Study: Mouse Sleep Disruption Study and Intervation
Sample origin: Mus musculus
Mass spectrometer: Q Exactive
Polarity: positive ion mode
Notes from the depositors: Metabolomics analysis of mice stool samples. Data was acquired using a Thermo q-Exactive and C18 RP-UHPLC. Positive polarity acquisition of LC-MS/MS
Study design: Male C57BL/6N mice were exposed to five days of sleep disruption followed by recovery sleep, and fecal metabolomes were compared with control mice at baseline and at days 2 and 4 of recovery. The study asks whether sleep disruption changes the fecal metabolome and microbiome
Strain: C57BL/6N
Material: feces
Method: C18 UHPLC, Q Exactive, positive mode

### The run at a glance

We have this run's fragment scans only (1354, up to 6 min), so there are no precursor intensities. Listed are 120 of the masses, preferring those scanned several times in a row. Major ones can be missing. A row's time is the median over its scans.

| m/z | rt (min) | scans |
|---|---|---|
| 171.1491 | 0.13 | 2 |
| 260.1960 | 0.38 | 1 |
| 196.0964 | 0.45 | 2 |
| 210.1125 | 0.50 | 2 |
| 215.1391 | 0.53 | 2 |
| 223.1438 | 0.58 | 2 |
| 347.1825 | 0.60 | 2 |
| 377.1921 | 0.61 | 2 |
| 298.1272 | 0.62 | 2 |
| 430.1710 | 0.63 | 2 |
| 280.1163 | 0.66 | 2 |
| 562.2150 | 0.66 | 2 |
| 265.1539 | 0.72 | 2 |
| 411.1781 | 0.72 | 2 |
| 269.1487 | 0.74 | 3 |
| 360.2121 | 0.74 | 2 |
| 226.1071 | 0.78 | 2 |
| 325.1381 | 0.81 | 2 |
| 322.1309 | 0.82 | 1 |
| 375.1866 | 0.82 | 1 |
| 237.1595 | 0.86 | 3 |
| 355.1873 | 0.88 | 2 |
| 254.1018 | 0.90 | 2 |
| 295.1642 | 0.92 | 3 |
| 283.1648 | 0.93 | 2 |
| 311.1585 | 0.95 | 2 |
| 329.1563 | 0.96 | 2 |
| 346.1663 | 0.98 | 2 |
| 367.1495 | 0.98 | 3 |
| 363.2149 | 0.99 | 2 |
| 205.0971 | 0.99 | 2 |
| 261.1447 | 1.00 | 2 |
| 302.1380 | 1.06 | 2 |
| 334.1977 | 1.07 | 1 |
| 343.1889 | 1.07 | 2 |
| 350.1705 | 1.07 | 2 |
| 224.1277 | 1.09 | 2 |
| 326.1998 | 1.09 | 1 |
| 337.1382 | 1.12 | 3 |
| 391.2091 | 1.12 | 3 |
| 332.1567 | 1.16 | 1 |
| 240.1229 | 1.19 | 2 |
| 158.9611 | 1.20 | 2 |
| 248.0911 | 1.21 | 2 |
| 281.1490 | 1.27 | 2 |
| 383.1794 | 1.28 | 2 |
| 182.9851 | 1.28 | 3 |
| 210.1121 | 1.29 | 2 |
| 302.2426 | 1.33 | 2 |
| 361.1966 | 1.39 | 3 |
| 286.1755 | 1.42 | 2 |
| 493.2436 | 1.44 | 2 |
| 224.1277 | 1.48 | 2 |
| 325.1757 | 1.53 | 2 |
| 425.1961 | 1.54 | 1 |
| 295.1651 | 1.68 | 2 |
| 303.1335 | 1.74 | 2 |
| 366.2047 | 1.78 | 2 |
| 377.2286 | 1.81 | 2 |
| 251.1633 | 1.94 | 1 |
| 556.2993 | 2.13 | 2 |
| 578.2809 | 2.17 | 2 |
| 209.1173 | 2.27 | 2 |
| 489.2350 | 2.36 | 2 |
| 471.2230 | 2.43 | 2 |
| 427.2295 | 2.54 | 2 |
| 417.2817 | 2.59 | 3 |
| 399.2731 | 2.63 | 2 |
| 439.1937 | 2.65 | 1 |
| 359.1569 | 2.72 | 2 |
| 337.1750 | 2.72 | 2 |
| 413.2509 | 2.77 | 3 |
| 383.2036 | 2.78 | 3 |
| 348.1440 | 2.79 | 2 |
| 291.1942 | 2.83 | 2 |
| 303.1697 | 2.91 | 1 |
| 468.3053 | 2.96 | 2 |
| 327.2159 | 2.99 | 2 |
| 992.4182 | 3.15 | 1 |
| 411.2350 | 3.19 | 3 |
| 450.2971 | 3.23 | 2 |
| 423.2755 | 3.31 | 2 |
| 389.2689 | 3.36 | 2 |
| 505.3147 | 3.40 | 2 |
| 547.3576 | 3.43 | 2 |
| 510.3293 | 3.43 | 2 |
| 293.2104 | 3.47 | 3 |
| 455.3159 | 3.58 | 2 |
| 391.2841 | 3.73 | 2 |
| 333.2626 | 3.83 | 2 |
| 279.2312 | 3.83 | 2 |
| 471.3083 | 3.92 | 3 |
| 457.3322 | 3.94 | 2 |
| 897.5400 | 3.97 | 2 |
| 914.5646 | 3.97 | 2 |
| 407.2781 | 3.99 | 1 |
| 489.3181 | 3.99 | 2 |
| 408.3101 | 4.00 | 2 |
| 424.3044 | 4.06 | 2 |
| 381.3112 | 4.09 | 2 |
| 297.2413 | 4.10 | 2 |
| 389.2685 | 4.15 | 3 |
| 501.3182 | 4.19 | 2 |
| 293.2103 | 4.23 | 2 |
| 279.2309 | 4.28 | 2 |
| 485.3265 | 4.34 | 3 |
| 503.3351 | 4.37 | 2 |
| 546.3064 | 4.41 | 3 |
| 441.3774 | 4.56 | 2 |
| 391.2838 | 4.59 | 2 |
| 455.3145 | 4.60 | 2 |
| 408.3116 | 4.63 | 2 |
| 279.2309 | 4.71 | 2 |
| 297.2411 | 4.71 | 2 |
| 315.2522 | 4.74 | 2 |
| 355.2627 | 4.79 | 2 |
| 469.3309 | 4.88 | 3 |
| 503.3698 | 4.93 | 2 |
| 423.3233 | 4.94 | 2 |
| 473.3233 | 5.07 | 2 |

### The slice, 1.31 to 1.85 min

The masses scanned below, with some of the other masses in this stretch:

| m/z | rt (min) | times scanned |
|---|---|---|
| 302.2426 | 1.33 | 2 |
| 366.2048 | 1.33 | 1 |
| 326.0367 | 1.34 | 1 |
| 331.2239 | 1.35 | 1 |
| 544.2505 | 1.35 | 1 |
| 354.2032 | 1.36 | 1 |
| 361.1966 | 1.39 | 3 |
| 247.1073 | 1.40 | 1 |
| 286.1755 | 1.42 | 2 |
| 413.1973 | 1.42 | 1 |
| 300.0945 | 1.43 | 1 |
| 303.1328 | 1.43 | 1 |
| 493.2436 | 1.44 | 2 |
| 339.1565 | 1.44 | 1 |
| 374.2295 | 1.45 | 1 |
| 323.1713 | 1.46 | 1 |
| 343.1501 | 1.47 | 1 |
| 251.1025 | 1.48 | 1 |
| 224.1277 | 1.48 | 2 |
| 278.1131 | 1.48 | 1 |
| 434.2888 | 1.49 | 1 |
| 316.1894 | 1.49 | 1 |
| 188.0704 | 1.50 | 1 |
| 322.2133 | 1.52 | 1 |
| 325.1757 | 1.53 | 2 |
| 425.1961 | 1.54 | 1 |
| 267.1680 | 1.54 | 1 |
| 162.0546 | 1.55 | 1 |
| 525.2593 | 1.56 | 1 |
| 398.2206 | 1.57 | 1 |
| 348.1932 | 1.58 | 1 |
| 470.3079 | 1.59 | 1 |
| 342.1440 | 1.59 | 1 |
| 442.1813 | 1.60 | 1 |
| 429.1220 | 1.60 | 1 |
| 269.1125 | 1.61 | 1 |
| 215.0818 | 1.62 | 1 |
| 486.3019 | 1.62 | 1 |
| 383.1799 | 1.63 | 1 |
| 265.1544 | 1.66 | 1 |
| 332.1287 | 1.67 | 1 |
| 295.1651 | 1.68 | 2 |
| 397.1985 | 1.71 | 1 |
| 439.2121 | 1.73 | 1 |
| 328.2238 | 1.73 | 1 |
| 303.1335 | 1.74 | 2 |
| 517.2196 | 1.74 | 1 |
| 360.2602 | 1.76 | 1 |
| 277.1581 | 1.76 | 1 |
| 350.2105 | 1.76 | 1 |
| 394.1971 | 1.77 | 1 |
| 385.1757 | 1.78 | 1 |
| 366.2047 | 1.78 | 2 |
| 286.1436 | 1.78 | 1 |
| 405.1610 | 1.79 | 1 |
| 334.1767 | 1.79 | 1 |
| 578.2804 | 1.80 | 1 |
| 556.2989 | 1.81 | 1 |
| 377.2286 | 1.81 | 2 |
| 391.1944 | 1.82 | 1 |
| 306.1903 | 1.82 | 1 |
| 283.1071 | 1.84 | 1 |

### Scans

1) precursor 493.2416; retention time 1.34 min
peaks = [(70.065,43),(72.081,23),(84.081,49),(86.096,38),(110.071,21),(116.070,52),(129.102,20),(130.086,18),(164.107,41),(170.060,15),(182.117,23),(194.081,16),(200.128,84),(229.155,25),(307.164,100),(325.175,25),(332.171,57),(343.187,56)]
Low-mass fragments fit 116.070 C5H10NO2+, 86.096 C5H12N+, 84.081 C5H10N+, 72.081 C4H10N+, 70.065 C4H8N+.

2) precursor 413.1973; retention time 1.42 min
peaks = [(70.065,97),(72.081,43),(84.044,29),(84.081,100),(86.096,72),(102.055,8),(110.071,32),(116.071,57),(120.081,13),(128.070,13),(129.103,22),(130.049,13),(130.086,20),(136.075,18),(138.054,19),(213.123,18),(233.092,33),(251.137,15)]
Low-mass fragments fit 130.049 C5H8NO3+, 129.103 C6H13N2O+, 120.081 C8H10N+, 116.071 C5H10NO2+, 102.055 C4H8NO2+, 86.096 C5H12N+, 84.081 C5H10N+, 84.044 C4H6NO+, 72.081 C4H10N+, 70.065 C4H8N+.

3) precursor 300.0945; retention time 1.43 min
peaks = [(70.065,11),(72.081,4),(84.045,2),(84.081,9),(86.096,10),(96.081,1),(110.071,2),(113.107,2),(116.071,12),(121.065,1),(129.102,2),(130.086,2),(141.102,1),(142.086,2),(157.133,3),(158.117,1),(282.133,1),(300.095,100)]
Composition C13H15N3NaO4+; not identified further. This ion alone may not settle the call. Estimated probability 0.95.
Annotated peaks: 300.095 C13H15N3NaO4+ precursor | 142.086 C7H12NO2+ | 141.102 C7H13N2O+ | 121.065 C8H9O+ | 116.071 C5H10NO2+ | 110.071 C5H8N3+ | 96.081 C6H10N+ | 86.096 C5H12N+ | 84.081 C5H10N+ | 84.045 C4H6NO+ | 72.081 C4H10N+ | 70.065 C4H8N+

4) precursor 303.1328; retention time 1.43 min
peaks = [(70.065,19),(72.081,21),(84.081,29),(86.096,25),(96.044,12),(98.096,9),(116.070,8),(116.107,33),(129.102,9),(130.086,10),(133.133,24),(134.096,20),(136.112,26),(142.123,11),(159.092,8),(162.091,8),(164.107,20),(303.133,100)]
Ranked ion formulas (unconfirmed): C16H19N2O4+ 0.89. The first would be C16H18N2O4 as [M+H]+. Under C16H19N2O4+: fragment formulas: 164.107 C10H14NO+, 162.091 C10H12NO+, 159.092 C10H11N2+, 136.112 C9H14N+, 134.096 C9H12N+, 129.102 C6H13N2O+, 116.107 C6H14NO+, 116.070 C5H10NO2+, 98.096 C6H12N+, 96.044 C5H6NO+, 86.096 C5H12N+, 84.081 C5H10N+, 72.081 C4H10N+, 70.065 C4H8N+.

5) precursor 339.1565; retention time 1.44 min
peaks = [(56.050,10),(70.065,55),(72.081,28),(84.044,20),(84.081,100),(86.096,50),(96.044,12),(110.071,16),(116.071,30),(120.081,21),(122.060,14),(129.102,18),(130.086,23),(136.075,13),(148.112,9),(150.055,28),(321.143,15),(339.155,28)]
Low-mass fragments fit 148.112 C10H14N+, 120.081 C8H10N+, 116.071 C5H10NO2+, 86.096 C5H12N+, 84.081 C5H10N+, 84.044 C4H6NO+, 72.081 C4H10N+, 70.065 C4H8N+, 56.050 C3H6N+. Ranked ion formulas (unconfirmed): C16H23N2O6+ 0.20.

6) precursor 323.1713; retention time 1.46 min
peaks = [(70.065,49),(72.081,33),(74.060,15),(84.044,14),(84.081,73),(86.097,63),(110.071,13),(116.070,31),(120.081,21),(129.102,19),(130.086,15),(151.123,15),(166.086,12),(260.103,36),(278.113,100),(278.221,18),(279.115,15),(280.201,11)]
Neutral losses: C2H7N to 278.113. Low-mass fragments fit 151.123 C9H15N2+, 120.081 C8H10N+, 116.070 C5H10NO2+, 86.097 C5H12N+, 84.081 C5H10N+, 84.044 C4H6NO+, 74.060 C3H8NO+, 72.081 C4H10N+, 70.065 C4H8N+. Ranked ion formulas (unconfirmed): C15H23N4O4+ 0.16.

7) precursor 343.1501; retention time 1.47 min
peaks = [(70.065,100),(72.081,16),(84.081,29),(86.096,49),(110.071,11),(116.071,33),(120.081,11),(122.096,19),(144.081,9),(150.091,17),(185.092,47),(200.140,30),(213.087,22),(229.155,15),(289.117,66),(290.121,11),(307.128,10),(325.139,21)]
Neutral losses: H2O to 325.139, 2 H2O to 307.128, 3 H2O to 289.117. Ranked ion formulas (unconfirmed): C15H23N2O7+ 0.65. The first would be C15H22N2O7 as [M+H]+. Under C15H23N2O7+: assigned product ions: 325.139 C15H21N2O6+, 307.128 C15H19N2O5+, 289.117 C15H17N2O4+, 229.155 C11H21N2O3+, 213.087 C9H13N2O4+, 185.092 C8H13N2O3+, 150.091 C9H12NO+, 144.081 C10H10N+, 122.096 C8H12N+, 120.081 C8H10N+, 116.071 C5H10NO2+, 86.096 C5H12N+, 84.081 C5H10N+, 72.081 C4H10N+, 70.065 C4H8N+.

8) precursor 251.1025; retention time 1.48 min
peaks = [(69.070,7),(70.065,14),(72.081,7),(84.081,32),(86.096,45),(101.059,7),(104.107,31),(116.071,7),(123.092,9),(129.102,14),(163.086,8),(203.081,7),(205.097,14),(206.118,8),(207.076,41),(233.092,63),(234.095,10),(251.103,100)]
Composition C12H15N2O4+; not identified further. Estimated probability 0.96.
Annotated peaks: 251.103 C12H15N2O4+ precursor | 233.092 C12H13N2O3+ | 207.076 C10H11N2O3+ | 205.097 C11H13N2O2+ | 203.081 C11H11N2O2+ | 163.086 C9H11N2O+ | 123.092 C7H11N2+ | 116.071 C5H10NO2+ | 101.059 C5H9O2+ | 84.081 C5H10N+ | 72.081 C4H10N+ | 70.065 C4H8N+ | 69.070 C5H9+

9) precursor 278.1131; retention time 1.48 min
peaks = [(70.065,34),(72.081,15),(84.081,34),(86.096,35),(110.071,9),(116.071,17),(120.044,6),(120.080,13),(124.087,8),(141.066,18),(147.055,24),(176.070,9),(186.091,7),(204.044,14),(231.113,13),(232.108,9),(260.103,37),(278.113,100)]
Composition C13H16N3O4+; not identified further. Estimated probability 0.98.
Annotated peaks: 278.113 C13H16N3O4+ precursor | 260.103 C13H14N3O3+ | 232.108 C12H14N3O2+ | 186.091 C12H12NO+ | 176.070 C10H10NO2+ | 147.055 C8H7N2O+ | 141.066 C6H9N2O2+ | 124.087 C6H10N3+ | 120.080 C8H10N+ | 120.044 C7H6NO+ | 116.071 C5H10NO2+ | 110.071 C5H8N3+ | 86.096 C5H12N+ | 84.081 C5H10N+ | 72.081 C4H10N+ | 70.065 C4H8N+

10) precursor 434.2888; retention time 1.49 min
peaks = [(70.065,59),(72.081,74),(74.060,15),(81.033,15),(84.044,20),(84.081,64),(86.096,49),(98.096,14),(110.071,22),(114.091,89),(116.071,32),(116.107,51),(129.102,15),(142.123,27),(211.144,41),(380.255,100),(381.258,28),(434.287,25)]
Low-mass fragments fit 116.071 C5H10NO2+, 98.096 C6H12N+, 86.096 C5H12N+, 84.081 C5H10N+, 84.044 C4H6NO+, 74.060 C3H8NO+, 72.081 C4H10N+, 70.065 C4H8N+.

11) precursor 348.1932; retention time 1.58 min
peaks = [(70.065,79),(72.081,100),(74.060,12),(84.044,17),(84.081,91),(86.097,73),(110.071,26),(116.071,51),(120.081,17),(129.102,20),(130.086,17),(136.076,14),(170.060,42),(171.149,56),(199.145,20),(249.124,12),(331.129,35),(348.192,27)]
Likely formula C15H29N3O4S ([M+H]+, ion C15H30N3O4S+). Estimated probability 0.92.
Possible structures for C15H29N3O4S [M+H]+ (probability): Val-Val-Met, CSCCC(NC(=O)C(NC(=O)C(N)C(C)C)C(C)C)C(=O)O (54%) | not listed (46%)
Annotated peaks: 348.192 C15H30N3O4S+ precursor | 199.145 C10H19N2O2+ | 171.149 C9H19N2O+ | 136.076 C8H10NO+ | 129.102 C6H13N2O+ | 120.081 C8H10N+ | 116.071 C5H10NO2+ | 110.071 C5H8N3+ | 86.097 C5H12N+ | 84.081 C5H10N+ | 84.044 C4H6NO+ | 74.060 C3H8NO+ | 72.081 C4H10N+ | 70.065 C4H8N+

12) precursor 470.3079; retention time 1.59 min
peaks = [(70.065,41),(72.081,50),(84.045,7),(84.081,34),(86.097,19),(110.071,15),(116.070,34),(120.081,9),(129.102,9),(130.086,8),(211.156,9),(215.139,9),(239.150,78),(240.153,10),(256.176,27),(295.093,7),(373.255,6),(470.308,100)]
Likely formula C21H39N7O5 ([M+H]+, ion C21H40N7O5+). Estimated probability 0.97. Class: Polypeptides.
Possible structures for C21H39N7O5 [M+H]+ (probability): CC(C)C(N)C(=O)NC(CCCNC(=N)N)C(=O)NC(C(=O)N1CCCC1C(=O)O)C(C)C (in silico) (15%) | not listed (85%)
Annotated peaks: 470.308 C21H40N7O5+ precursor | 373.255 C16H33N6O4+ | 256.176 C11H22N5O2+ | 239.150 C11H19N4O2+ | 215.139 C10H19N2O3+ | 211.156 C10H19N4O+ | 129.102 C6H13N2O+ | 120.081 C8H10N+ | 116.070 C5H10NO2+ | 110.071 C5H8N3+ | 86.097 C5H12N+ | 84.081 C5H10N+ | 84.045 C4H6NO+ | 72.081 C4H10N+ | 70.065 C4H8N+

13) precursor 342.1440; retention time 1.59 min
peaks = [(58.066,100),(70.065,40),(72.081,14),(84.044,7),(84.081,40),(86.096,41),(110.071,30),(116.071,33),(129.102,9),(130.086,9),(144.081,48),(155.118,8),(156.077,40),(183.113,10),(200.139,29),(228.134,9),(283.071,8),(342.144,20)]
Ranked ion formulas (unconfirmed): C18H20N3O4+ 0.67. The first would be C18H19N3O4 as [M+H]+. Under C18H20N3O4+: assigned ions: 283.071 C15H11N2O4+, 183.113 C9H15N2O2+, 156.077 C6H10N3O2+, 155.118 C8H15N2O+, 144.081 C10H10N+, 129.102 C6H13N2O+, 116.071 C5H10NO2+, 110.071 C5H8N3+, 86.096 C5H12N+, 84.081 C5H10N+, 84.044 C4H6NO+, 72.081 C4H10N+, 70.065 C4H8N+, 58.066 C3H8N+.

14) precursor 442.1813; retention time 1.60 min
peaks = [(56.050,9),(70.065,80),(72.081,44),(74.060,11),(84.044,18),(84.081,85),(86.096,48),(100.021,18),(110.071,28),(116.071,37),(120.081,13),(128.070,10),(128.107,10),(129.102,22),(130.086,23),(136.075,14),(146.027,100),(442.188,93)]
Low-mass fragments fit 120.081 C8H10N+, 116.071 C5H10NO2+, 86.096 C5H12N+, 84.081 C5H10N+, 84.044 C4H6NO+, 74.060 C3H8NO+, 72.081 C4H10N+, 70.065 C4H8N+, 56.050 C3H6N+.

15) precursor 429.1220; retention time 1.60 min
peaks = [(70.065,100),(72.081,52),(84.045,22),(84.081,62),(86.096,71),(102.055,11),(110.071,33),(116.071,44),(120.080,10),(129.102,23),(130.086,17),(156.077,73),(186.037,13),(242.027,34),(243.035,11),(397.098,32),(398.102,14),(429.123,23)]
Neutral losses: CH4O to 397.098. Low-mass fragments fit 120.080 C8H10N+, 116.071 C5H10NO2+, 102.055 C4H8NO2+, 86.096 C5H12N+, 84.081 C5H10N+, 84.045 C4H6NO+, 72.081 C4H10N+, 70.065 C4H8N+. Ranked ion formulas (unconfirmed): C20H21N4O5S+ 0.24.

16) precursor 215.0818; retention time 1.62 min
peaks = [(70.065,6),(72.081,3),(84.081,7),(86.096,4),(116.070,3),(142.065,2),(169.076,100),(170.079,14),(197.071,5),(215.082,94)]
Composition C12H11N2O2+; not identified further. Estimated probability 1.00.
Annotated peaks: 215.082 C12H11N2O2+ precursor | 197.071 C12H9N2O+ | 169.076 C11H9N2+

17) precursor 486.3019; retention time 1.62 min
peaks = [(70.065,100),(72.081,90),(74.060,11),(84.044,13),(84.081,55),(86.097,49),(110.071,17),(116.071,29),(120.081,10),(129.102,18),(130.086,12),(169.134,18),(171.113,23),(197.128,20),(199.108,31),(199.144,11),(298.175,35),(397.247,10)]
Low-mass fragments fit 120.081 C8H10N+, 116.071 C5H10NO2+, 86.097 C5H12N+, 84.081 C5H10N+, 84.044 C4H6NO+, 74.060 C3H8NO+, 72.081 C4H10N+, 70.065 C4H8N+.

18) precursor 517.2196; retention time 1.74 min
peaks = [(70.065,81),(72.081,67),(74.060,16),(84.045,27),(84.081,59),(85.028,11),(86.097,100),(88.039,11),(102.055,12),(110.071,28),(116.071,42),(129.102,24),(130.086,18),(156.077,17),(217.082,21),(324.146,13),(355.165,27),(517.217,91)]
Neutral losses: C6H10O5 to 355.165. Low-mass fragments fit 116.071 C5H10NO2+, 102.055 C4H8NO2+, 88.039 C3H6NO2+, 86.097 C5H12N+, 85.028 C4H5O2+, 84.081 C5H10N+, 84.045 C4H6NO+, 74.060 C3H8NO+, 72.081 C4H10N+, 70.065 C4H8N+.

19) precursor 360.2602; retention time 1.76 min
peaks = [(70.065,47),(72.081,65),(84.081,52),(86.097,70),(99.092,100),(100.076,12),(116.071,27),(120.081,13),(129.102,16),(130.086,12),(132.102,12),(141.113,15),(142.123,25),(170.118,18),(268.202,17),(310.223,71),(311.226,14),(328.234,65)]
Neutral losses: CH4O to 328.234. Low-mass fragments fit 170.118 C9H16NO2+, 142.123 C8H16NO+, 132.102 C6H14NO2+, 120.081 C8H10N+, 116.071 C5H10NO2+, 100.076 C5H10NO+, 99.092 C5H11N2+, 86.097 C5H12N+, 84.081 C5H10N+, 72.081 C4H10N+, 70.065 C4H8N+. Ranked ion formulas (unconfirmed): C16H34N5O4+ 0.16.

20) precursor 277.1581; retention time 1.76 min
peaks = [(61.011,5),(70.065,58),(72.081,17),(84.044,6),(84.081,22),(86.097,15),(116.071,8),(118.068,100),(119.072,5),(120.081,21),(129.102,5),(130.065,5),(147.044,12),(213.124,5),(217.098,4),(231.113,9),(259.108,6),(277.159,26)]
Likely formula C12H24N2O3S ([M+H]+, ion C12H25N2O3S+). Estimated probability 0.94.
Annotated peaks: 277.159 C12H25N2O3S+ precursor | 213.124 C10H17N2O3+ | 147.044 C9H7O2+ | 130.065 C9H8N+ | 129.102 C6H13N2O+ | 120.081 C8H10N+ | 118.068 C5H12NS+ | 116.071 C5H10NO2+ | 86.097 C5H12N+ | 84.081 C5H10N+ | 84.044 C4H6NO+ | 72.081 C4H10N+ | 70.065 C4H8N+ | 61.011 C2H5S+

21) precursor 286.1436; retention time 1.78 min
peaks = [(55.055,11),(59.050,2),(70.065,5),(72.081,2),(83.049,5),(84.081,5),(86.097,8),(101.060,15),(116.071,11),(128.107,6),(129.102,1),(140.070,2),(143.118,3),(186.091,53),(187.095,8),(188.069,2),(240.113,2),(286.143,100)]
Composition C17H20NO3+; not identified further. Estimated probability 0.99.
Annotated peaks: 286.143 C17H20NO3+ precursor | 186.091 C12H12NO+ | 140.070 C7H10NO2+ | 128.107 C7H14NO+ | 116.071 C5H10NO2+ | 101.060 C5H9O2+ | 86.097 C5H12N+ | 84.081 C5H10N+ | 83.049 C5H7O+ | 70.065 C4H8N+ | 55.055 C4H7+

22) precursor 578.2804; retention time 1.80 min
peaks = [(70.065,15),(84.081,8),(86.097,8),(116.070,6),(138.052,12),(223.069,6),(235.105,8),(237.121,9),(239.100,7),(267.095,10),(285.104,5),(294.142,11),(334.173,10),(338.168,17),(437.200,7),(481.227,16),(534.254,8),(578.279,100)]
Likely formula C25H41N5O9 ([M+Na]+, ion C25H41N5NaO9+). Estimated probability 0.94.
Annotated peaks: 578.279 C25H41N5NaO9+ precursor | 237.121 C10H18N2NaO3+ | 235.105 C10H16N2NaO3+ | 223.069 C8H12N2NaO4+ | 138.052 C5H9NNaO2+ | 116.070 C5H10NO2+ | 86.097 C5H12N+ | 84.081 C5H10N+ | 70.065 C4H8N+

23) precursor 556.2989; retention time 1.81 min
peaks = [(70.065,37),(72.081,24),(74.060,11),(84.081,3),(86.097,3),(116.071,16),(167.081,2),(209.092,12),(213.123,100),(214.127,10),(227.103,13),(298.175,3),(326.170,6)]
Appears at about the same time as scan 22, and together they fit one molecule, C25H41N5O9, as [M+Na]+ there and [M+H]+ here. The ion is then C25H42N5O9+.
Possible structures for C25H41N5O9 [M+H]+ (probability): CC(=O)NC(C(=O)NC(C(=O)NC(C(=O)N1CCCC1C(=O)N1CCCC1C(=O)O)C(C)C)C(C)O)C(C)O (in silico) (20%) | not listed (80%)
Annotated peaks: 326.170 C15H24N3O5+ | 227.103 C10H15N2O4+ | 213.123 C10H17N2O3+ | 209.092 C10H13N2O3+ | 116.071 C5H10NO2+ | 74.060 C3H8NO+ | 72.081 C4H10N+ | 70.065 C4H8N+

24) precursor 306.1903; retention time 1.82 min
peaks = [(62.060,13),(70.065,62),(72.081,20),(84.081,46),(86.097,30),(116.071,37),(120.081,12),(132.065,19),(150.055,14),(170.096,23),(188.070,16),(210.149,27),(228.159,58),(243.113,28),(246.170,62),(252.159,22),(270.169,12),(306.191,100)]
Likely formula C14H27NO6 ([M+H]+, ion C14H28NO6+). Estimated probability 0.85.
Annotated peaks: 306.191 C14H28NO6+ precursor | 270.169 C14H24NO4+ | 252.159 C14H22NO3+ | 246.170 C12H24NO4+ | 228.159 C12H22NO3+ | 210.149 C12H20NO2+ | 150.055 C8H8NO2+ | 132.065 C5H10NO3+ | 120.081 C8H10N+ | 116.071 C5H10NO2+ | 86.097 C5H12N+ | 84.081 C5H10N+ | 72.081 C4H10N+ | 70.065 C4H8N+ | 62.060 C2H8NO+

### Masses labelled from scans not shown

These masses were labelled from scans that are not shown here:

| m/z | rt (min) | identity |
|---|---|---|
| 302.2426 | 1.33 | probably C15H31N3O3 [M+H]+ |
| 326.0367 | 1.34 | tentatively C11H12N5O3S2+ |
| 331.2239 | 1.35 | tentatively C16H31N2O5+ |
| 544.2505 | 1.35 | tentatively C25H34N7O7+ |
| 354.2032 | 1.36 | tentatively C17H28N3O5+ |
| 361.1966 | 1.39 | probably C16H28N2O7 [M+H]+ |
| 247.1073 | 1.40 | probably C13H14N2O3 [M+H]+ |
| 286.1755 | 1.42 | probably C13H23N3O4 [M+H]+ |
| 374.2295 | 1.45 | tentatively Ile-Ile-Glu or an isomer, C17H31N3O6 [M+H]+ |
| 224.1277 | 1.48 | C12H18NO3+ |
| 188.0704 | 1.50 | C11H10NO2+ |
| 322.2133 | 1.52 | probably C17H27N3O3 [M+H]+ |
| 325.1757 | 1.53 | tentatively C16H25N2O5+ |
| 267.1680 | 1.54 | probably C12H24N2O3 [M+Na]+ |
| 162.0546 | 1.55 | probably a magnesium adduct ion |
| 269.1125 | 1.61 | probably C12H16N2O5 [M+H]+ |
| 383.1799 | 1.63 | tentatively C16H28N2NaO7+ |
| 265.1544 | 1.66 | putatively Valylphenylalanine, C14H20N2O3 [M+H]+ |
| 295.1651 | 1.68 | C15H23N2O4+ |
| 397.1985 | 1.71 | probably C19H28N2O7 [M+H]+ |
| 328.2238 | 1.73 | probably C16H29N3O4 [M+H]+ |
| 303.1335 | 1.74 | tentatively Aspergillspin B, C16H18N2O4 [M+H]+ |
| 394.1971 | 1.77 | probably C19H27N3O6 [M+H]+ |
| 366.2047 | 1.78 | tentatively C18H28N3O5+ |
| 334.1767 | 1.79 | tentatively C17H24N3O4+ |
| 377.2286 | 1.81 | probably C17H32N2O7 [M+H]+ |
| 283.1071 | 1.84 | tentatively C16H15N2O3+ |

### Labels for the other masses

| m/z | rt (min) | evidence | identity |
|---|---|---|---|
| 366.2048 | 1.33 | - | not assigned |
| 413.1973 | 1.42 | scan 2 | not assigned |
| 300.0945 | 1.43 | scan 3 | probably C13H15N3NaO4+ |
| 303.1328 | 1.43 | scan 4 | not assigned |
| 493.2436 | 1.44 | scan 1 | not assigned |
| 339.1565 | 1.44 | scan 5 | not assigned |
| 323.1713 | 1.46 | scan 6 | not assigned |
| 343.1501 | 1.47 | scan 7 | not assigned |
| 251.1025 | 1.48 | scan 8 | C12H15N2O4+ |
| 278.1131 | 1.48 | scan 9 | C13H16N3O4+ |
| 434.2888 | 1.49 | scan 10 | not assigned |
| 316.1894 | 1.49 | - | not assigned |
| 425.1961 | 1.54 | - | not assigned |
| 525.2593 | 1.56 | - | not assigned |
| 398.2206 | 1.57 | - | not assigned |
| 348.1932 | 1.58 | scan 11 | probably C15H29N3O4S [M+H]+ |
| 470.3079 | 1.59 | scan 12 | probably C21H39N7O5 [M+H]+ |
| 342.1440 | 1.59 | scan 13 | not assigned |
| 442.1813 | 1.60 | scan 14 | not assigned |
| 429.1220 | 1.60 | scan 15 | not assigned |
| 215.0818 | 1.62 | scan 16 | C12H11N2O2+ |
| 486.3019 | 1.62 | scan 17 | not assigned |
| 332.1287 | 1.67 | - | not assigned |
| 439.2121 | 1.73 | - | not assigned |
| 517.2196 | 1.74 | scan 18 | not assigned |
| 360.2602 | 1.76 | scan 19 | not assigned |
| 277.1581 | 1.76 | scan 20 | probably C12H24N2O3S [M+H]+ |
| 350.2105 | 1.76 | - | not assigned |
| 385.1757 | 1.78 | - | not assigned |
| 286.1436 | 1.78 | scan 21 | C17H20NO3+ |
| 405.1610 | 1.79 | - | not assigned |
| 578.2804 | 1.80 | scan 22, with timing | probably [M+Na]+ of the molecule that gives 556.2989 (C25H41N5O9) |
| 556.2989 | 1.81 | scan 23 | probably C25H41N5O9 [M+H]+ |
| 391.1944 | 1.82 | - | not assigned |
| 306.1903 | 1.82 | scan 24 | probably C14H27NO6 [M+H]+ |

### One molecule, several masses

- At 1.81 min, 2 masses probably come from one molecule, C25H41N5O9: 556.2989 [M+H]+ and 578.2804 [M+Na]+.